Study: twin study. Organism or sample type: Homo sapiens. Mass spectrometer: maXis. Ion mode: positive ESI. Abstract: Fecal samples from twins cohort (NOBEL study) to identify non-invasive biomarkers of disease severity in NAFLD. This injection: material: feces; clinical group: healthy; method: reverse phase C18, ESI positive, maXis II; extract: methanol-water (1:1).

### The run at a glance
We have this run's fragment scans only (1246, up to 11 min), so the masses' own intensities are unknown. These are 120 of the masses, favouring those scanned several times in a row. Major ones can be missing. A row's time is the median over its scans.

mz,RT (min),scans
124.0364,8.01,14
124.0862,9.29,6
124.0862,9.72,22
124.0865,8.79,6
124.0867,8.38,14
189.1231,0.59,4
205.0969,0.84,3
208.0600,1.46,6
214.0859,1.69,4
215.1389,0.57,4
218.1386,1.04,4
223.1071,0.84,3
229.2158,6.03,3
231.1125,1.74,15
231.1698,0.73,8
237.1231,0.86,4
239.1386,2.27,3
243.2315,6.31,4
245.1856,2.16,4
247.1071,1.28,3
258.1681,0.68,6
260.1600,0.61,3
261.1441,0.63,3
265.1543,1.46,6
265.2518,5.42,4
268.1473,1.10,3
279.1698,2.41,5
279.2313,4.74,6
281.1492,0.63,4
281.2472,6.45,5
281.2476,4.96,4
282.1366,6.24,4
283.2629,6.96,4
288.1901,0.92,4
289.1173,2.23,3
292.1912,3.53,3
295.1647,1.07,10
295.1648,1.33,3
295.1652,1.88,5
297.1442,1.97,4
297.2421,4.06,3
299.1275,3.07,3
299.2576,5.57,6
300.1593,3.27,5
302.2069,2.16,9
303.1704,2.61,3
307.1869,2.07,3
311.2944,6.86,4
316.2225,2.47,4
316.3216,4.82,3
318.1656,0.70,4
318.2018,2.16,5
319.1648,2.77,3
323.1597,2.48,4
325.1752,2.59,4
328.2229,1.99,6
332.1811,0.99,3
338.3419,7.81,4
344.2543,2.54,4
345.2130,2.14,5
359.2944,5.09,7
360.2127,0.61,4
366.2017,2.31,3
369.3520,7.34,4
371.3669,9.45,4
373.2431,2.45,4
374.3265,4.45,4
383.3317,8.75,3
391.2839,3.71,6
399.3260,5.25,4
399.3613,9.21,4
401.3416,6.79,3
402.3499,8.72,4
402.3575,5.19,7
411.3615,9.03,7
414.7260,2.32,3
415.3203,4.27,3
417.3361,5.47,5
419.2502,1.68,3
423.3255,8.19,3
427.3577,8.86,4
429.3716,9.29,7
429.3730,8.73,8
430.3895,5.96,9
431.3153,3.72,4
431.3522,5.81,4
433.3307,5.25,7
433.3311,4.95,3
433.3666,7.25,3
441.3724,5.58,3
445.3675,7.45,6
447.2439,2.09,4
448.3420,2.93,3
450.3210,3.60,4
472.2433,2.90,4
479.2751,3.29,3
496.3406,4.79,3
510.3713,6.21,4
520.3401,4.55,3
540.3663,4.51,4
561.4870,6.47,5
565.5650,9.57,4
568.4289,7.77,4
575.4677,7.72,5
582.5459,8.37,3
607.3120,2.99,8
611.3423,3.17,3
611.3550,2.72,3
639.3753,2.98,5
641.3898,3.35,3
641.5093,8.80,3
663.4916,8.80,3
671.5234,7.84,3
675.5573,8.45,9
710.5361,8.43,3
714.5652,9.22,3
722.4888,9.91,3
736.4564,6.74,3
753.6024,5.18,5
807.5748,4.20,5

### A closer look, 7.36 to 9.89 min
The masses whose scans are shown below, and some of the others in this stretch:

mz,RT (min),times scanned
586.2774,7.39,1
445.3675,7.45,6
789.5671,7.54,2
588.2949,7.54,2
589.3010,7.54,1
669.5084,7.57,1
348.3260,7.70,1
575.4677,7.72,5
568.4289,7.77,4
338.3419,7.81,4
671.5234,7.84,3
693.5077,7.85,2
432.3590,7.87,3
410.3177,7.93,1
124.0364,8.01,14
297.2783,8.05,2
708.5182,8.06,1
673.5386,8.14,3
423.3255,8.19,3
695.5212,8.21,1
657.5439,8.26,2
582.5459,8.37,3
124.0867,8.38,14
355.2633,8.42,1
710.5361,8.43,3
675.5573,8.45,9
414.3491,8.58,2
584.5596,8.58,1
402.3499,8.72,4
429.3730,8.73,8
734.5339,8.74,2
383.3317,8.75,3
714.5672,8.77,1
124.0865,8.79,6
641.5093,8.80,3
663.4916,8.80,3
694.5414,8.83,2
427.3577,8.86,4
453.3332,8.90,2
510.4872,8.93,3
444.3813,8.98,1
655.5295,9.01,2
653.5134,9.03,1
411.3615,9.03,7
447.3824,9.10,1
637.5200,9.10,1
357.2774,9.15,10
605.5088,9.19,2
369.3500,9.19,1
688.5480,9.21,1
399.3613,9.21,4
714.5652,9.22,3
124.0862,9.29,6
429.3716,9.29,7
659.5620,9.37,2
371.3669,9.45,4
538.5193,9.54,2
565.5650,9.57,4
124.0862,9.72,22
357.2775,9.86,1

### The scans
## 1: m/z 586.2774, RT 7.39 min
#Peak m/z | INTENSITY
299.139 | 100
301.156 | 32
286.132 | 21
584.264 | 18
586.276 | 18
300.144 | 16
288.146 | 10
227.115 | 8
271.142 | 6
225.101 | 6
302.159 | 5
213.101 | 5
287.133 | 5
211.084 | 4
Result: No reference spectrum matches. No formula scored well.

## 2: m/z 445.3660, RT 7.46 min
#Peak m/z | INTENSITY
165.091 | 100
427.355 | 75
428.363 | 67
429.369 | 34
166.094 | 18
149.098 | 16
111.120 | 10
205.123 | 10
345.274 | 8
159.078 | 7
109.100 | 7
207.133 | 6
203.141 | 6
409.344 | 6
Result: Likely formula C29H48O3 ([M+H]+, ion C29H49O3+). Confidence 0.82.
Assigned peaks:
  428.363: C29H48O2+•
  427.355: C29H47O2+ (H2O lost)
  409.344: C29H45O+ (2 H2O lost)
  205.123: C13H17O2+
  203.141: C14H19O+
  165.091: C10H13O2+
Possible structures for C29H48O3 [M+H]+ (probability):
  Cc1c(C)c2c(c(C)c1O)CC(=O)C(C)(CCCC(C)CCCC(C)CCCC(C)C)O2, p=4%
  Cc1c(C)c2c(c(C)c1O)CCC(C)(CCCC(C)CCCC(C)CCCC(C)C=O)O2 (in silico), p=3%
  Cc1c(C)c2c(c(C)c1O)CCC(C)(CCCC(C)CCCC(C)CCCC1(C)CO1)O2 (in silico), p=3%
  not listed, p=90%

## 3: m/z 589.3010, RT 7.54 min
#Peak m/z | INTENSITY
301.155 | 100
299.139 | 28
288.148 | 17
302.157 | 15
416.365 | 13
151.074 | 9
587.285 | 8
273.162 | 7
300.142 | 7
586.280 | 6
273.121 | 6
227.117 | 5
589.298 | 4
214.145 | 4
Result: Likely formula C33H40N4O6 ([M+H]+, ion C33H41N4O6+). Confidence 0.73.
Assigned peaks:
  589.298: C33H41N4O6+ (precursor)
  301.155: C17H21N2O3+
  299.139: C17H19N2O3+
  288.148: C19H18N3+
  273.162: C21H21+
  273.121: C15H17N2O3+
  227.117: C14H15N2O+
  151.074: C9H11O2+
Possible structures for C33H40N4O6 [M+H]+ (probability):
  CCC1=C(C)C(=Cc2[nH]c(Cc3[nH]c(C=C4NC(=O)C(CC)=C4C)c(C)c3CCC(=O)O)c(CCC(=O)O)c2C)NC1=O, p=25%
  CCC1=C(C)C(=Cc2[nH]c(Cc3[nH]c(C=C4NC(=O)C(C)=C4CC)c(C)c3CCC(=O)O)c(CCC(=O)O)c2C)NC1=O, p=20%
  CCC1=C(C)C(=O)N=C1Cc1[nH]c(Cc2[nH]c(CC3=NC(=O)C(C)=C3CC)c(C)c2CCC(=O)O)c(CCC(=O)O)c1C, p=6%
  CCC1=C(C)C(=O)NC1=Cc1[nH]c(Cc2[nH]c(CC3=NC(=O)C(C)=C3CC)c(CCC(=O)O)c2C)c(C)c1CCC(=O)O, p=4%
  not listed, p=45%

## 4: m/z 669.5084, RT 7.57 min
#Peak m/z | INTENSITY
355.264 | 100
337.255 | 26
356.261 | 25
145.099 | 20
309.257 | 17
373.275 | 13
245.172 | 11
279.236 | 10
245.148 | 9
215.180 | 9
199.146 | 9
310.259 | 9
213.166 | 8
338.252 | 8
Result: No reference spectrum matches. No formula scored well.

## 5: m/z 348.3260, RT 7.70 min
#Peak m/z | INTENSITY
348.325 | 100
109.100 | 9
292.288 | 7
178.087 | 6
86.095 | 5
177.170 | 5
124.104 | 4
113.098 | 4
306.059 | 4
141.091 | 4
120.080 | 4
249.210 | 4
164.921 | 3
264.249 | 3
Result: Ion formula probably C23H42NO+.

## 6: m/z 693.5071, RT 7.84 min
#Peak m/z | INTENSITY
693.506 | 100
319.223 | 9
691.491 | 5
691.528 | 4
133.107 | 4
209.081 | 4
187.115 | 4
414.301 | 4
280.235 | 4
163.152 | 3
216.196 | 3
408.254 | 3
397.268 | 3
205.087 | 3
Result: Ion formula probably C42H70NaO6+. This ion alone may not settle the call.

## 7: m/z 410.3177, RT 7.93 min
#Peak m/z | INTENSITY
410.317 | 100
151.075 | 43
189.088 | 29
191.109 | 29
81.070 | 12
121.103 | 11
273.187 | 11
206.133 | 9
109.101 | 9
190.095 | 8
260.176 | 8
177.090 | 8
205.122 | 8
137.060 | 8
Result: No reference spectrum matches. No formula scored well. Low-mass fragments fit 137.060 C8H9O2+, 109.101 C8H13+, 81.070 C6H9+.

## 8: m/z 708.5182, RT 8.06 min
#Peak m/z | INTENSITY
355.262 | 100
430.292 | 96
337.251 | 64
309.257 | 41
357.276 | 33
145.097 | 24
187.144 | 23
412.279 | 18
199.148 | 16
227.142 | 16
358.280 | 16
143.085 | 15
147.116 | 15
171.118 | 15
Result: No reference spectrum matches. No formula scored well. Low-mass fragments fit 147.116 C11H15+, 143.085 C11H11+.

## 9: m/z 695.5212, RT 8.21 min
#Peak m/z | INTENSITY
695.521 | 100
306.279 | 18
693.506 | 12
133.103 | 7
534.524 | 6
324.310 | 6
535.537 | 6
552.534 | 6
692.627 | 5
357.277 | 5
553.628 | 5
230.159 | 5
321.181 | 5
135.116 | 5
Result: Ion formula probably C42H72NaO6+. This ion alone may not settle the call.

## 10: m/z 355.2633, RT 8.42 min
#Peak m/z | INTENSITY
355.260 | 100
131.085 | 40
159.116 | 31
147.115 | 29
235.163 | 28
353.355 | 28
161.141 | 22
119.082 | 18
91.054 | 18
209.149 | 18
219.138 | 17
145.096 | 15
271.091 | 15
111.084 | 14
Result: Ion formula C24H35O2+; adduct and structure open. Some main peaks are unassigned, so the spectrum may be mixed.

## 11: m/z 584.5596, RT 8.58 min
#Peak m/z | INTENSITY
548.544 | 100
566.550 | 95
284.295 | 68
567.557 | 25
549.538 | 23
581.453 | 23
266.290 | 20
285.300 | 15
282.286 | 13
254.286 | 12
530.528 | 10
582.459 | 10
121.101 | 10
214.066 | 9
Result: Likely formula C36H73NO4 ([M+H]+, ion C36H74NO4+).

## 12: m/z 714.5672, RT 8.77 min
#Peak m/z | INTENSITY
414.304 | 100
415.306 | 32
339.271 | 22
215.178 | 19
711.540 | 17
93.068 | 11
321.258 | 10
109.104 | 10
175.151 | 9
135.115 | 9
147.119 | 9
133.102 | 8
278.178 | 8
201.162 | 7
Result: Ion formula probably C44H76NO6+.

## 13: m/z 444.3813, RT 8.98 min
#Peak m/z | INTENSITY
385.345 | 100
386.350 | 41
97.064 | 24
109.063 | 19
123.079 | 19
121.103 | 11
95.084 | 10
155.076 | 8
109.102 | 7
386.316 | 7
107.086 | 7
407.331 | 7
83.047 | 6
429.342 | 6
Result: Ion formula probably C29H50NO2+. This scan alone may not settle the call. Confidence 0.74.
Assigned peaks:
  385.345: C27H45O+ (C2H5NO lost)
  123.079: C8H11O+
  107.086: C8H11+
  97.064: C6H9O+
  95.084: C7H11+

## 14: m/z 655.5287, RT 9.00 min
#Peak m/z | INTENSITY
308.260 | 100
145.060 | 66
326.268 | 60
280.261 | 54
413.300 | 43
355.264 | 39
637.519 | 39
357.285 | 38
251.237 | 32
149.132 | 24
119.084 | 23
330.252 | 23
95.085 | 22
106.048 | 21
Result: Ion formula probably C37H71N2O7+. This scan alone may not settle the call. Confidence 0.89.
Assigned peaks:
  413.300: C22H41N2O5+
  355.264: C24H35O2+
  326.268: C19H36NO3+
  280.261: C18H34NO+
  251.237: C17H31O+
  149.132: C11H17+
  145.060: C5H9N2O3+
  119.084: C9H11+
  95.085: C7H11+

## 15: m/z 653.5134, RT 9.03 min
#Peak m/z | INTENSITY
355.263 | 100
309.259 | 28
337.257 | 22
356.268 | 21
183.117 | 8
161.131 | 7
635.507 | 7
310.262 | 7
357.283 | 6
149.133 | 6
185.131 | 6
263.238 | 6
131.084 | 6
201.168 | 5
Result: Likely formula C42H68O5 ([M+H]+, ion C42H69O5+). Confidence 0.87.
Assigned peaks:
  355.263: C24H35O2+
  309.259: C23H33+
  263.238: C18H31O+
  185.131: C14H17+
  183.117: C14H15+
  161.131: C12H17+
  149.133: C11H17+
  131.084: C10H11+
Possible structures for C42H68O5 [M+H]+ (probability):
  CCCCCC=CCC=CCCCCCCCC(=O)OC1CCC2(C)C(CCC3C2CC(=O)C2(C)C(C(C)CCC(=O)O)CCC32)C1 (in silico), p=21%
  not listed, p=79%

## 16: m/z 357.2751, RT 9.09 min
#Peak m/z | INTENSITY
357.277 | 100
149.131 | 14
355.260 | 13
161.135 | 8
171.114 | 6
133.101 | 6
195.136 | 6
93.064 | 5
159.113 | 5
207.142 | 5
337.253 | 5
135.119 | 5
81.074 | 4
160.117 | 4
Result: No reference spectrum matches. No formula scored well. Low-mass fragments fit 149.131 C11H17+, 133.101 C10H13+.

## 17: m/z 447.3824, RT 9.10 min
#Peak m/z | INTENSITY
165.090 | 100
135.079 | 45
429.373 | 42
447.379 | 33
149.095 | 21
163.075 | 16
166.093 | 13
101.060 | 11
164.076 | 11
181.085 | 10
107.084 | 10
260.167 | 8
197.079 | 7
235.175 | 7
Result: Likely formula C29H50O3 ([M+H]+, ion C29H51O3+). Confidence 0.77.
Assigned peaks:
  447.379: C29H51O3+ (precursor)
  429.373: C29H49O2+ (H2O lost)
  181.085: C10H13O3+
  165.090: C10H13O2+
  163.075: C10H11O2+
  149.095: C10H13O+
  135.079: C9H11O+
  101.060: C5H9O2+
Possible structures for C29H50O3 [M+H]+ (probability):
  Cc1c(C)c2c(c(C)c1O)CCC(C)(CCCC(C)CC(O)CC(C)CCCC(C)C)O2, p=7%
  Cc1c(O)c(C)c2c(c1CO)OC(C)(CCCC(C)CCCC(C)CCCC(C)C)CC2, p=6%
  13-hydroxy-alpha-tocopherol, Cc1c(C)c2c(c(C)c1O)CCC(C)(CCCC(C)CCCC(C)CCCC(C)CO)O2, p=6%
  Cc1c(C)c2c(c(C)c1O)CCC(C)(CCCCCCCCCCCCCCCCO)O2, p=5%
  Cc1c(C)c2c(c(C)c1O)CCC(C)(CCCC(C)CCCC(C)CCC(O)C(C)C)O2, p=5%
  not listed, p=71%

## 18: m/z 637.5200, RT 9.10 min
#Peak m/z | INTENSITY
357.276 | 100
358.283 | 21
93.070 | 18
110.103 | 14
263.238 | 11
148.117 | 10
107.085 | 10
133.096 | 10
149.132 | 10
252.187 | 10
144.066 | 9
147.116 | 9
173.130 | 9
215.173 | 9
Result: Ion formula probably C42H69O4+. This scan alone may not settle the call. Confidence 0.69.
Assigned peaks:
  357.276: C24H37O2+
  263.238: C18H31O+
  252.187: C19H24+•
  149.132: C11H17+
  147.116: C11H15+
  107.085: C8H11+
  93.070: C7H9+

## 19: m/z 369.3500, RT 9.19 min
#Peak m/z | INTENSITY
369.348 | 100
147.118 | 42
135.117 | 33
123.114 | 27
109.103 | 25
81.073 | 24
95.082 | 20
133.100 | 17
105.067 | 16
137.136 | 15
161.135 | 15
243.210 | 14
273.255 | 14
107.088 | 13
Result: Ion formula C27H45+; adduct and structure open. Some main peaks are unassigned, so the spectrum may be mixed.

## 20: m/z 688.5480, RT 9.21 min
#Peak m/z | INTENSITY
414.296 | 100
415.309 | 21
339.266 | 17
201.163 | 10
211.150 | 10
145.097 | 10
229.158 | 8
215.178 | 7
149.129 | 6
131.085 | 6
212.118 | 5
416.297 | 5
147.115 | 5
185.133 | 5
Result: Tentatively CCCCCCCCCCCCCCCC(=O)OC1CCC2(C)C(CCC3C2CC(O)C2(C)C(C(C)CCC(=O)NCC(=O)O)CCC32)C1 or a related isomer (C42H73NO6, [M+H]+). Confidence 0.52.
Assigned peaks:
  416.297: C22H42NO6+
  415.309: C26H41NO3+•
  339.266: C24H35O+
  229.158: C16H21O+
  215.178: C16H23+
  201.163: C15H21+
  185.133: C14H17+
  131.085: C10H11+
Possible structures for C42H73NO6 [M+H]+ (probability):
  CCCCCCCCCCCCCCCC(=O)OC1CCC2(C)C(CCC3C2CC(O)C2(C)C(C(C)CCC(=O)NCC(=O)O)CCC32)C1, p=38%
  CCCCCCCCCCCCCCCC(=O)OC1CC2C(CCC3CC(O)CCC32C)C2CCC(C(C)CCC(=O)NCC(=O)O)C12C (in silico), p=7%
  CCCCCCCCCCCCCCCC(=O)OC1CC2CC(O)CCC2(C)C2CCC3(C)C(C(C)CCC(=O)NCC(=O)O)CCC3C12 (in silico), p=3%
  not listed, p=52%

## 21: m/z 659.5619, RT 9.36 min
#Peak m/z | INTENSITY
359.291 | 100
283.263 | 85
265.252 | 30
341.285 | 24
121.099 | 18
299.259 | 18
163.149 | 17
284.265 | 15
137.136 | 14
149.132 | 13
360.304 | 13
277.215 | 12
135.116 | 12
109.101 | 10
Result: Likely formula C42H74O5 ([M+H]+, ion C42H75O5+). Confidence 0.85.
Assigned peaks:
  360.304: C24H40O2+•
  359.291: C24H39O2+
  341.285: C24H37O+
  299.259: C18H35O3+
  283.263: C18H35O2+
  277.215: C18H29O2+
  265.252: C18H33O+
  149.132: C11H17+
  135.116: C10H15+
  109.101: C8H13+

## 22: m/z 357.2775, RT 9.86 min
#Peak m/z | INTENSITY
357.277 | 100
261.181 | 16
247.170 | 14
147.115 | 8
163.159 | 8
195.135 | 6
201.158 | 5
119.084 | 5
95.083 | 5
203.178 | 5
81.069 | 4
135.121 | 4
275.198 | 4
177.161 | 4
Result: Ion formula probably C24H37O2+.

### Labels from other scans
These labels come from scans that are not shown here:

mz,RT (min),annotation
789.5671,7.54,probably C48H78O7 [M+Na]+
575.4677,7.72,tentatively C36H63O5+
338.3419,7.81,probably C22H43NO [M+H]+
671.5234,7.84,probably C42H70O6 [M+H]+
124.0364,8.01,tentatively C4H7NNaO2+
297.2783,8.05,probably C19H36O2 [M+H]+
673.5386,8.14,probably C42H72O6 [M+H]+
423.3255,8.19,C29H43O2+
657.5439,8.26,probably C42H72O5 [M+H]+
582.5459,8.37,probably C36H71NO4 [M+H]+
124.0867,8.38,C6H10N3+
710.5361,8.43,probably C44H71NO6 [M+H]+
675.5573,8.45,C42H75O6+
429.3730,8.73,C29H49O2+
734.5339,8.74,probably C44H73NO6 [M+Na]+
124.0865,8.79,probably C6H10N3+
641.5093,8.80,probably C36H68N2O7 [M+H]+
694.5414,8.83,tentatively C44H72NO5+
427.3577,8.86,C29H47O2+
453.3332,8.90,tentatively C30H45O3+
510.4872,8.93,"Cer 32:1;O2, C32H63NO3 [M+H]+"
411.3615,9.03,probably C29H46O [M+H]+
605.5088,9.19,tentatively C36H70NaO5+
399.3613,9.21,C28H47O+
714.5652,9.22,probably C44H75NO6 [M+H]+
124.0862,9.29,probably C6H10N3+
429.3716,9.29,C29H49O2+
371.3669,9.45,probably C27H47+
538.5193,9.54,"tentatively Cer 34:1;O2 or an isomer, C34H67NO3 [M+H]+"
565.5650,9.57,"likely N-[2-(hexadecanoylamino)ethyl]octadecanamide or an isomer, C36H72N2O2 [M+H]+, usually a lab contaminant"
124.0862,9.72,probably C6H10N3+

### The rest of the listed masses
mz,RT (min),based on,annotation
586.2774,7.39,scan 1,unassigned
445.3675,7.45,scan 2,probably C29H48O3 [M+H]+
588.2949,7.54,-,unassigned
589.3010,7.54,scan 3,probably C33H40N4O6 [M+H]+
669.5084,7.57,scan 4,unassigned
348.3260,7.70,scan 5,tentatively C23H42NO+
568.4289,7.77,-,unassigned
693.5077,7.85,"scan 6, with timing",probably [M+Na]+ of the molecule that gives 671.5234 (C42H70O6)
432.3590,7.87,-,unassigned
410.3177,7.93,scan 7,unassigned
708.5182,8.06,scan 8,unassigned
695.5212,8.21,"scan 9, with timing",probably [M+Na]+ of the molecule that gives 673.5386 (C42H72O6)
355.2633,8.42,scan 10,probably C24H35O2+ (the spectrum may be mixed)
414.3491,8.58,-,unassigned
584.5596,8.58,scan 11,probably C36H73NO4 [M+H]+
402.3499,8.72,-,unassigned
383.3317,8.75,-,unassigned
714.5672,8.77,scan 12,tentatively C44H76NO6+
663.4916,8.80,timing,probably [M+Na]+ of the molecule that gives 641.5093 (C36H68N2O7)
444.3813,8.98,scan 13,tentatively C29H50NO2+
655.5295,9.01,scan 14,tentatively C37H71N2O7+
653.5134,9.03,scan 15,probably C42H68O5 [M+H]+
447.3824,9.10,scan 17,probably C29H50O3 [M+H]+
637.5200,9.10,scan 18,tentatively C42H69O4+
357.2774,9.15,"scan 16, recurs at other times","unassigned (perhaps background, or a peak's tail)"
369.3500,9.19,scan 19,probably C27H45+ (the spectrum may be mixed)
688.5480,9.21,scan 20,"tentatively CCCCCCCCCCCCCCCC(=O)OC1CCC2(C)C(CCC3C2CC(O)C2(C)C(C(C)CCC(=O)NCC(=O)O)CCC32)C1 or an isomer, C42H73NO6 [M+H]+"
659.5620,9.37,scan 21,probably C42H74O5 [M+H]+
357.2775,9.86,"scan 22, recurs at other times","tentatively C24H37O2+ (perhaps background, or a peak's tail)"

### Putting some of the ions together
- At 7.84 min, 2 masses probably come from one molecule, C42H70O6: 671.5234 [M+H]+ and 693.5077 [M+Na]+.
- At 8.14 min, 2 masses probably come from one molecule, C42H72O6: 673.5386 [M+H]+ and 695.5212 [M+Na]+.
- At 8.80 min, 2 masses probably come from one molecule, C36H68N2O7: 641.5093 [M+H]+ and 663.4916 [M+Na]+.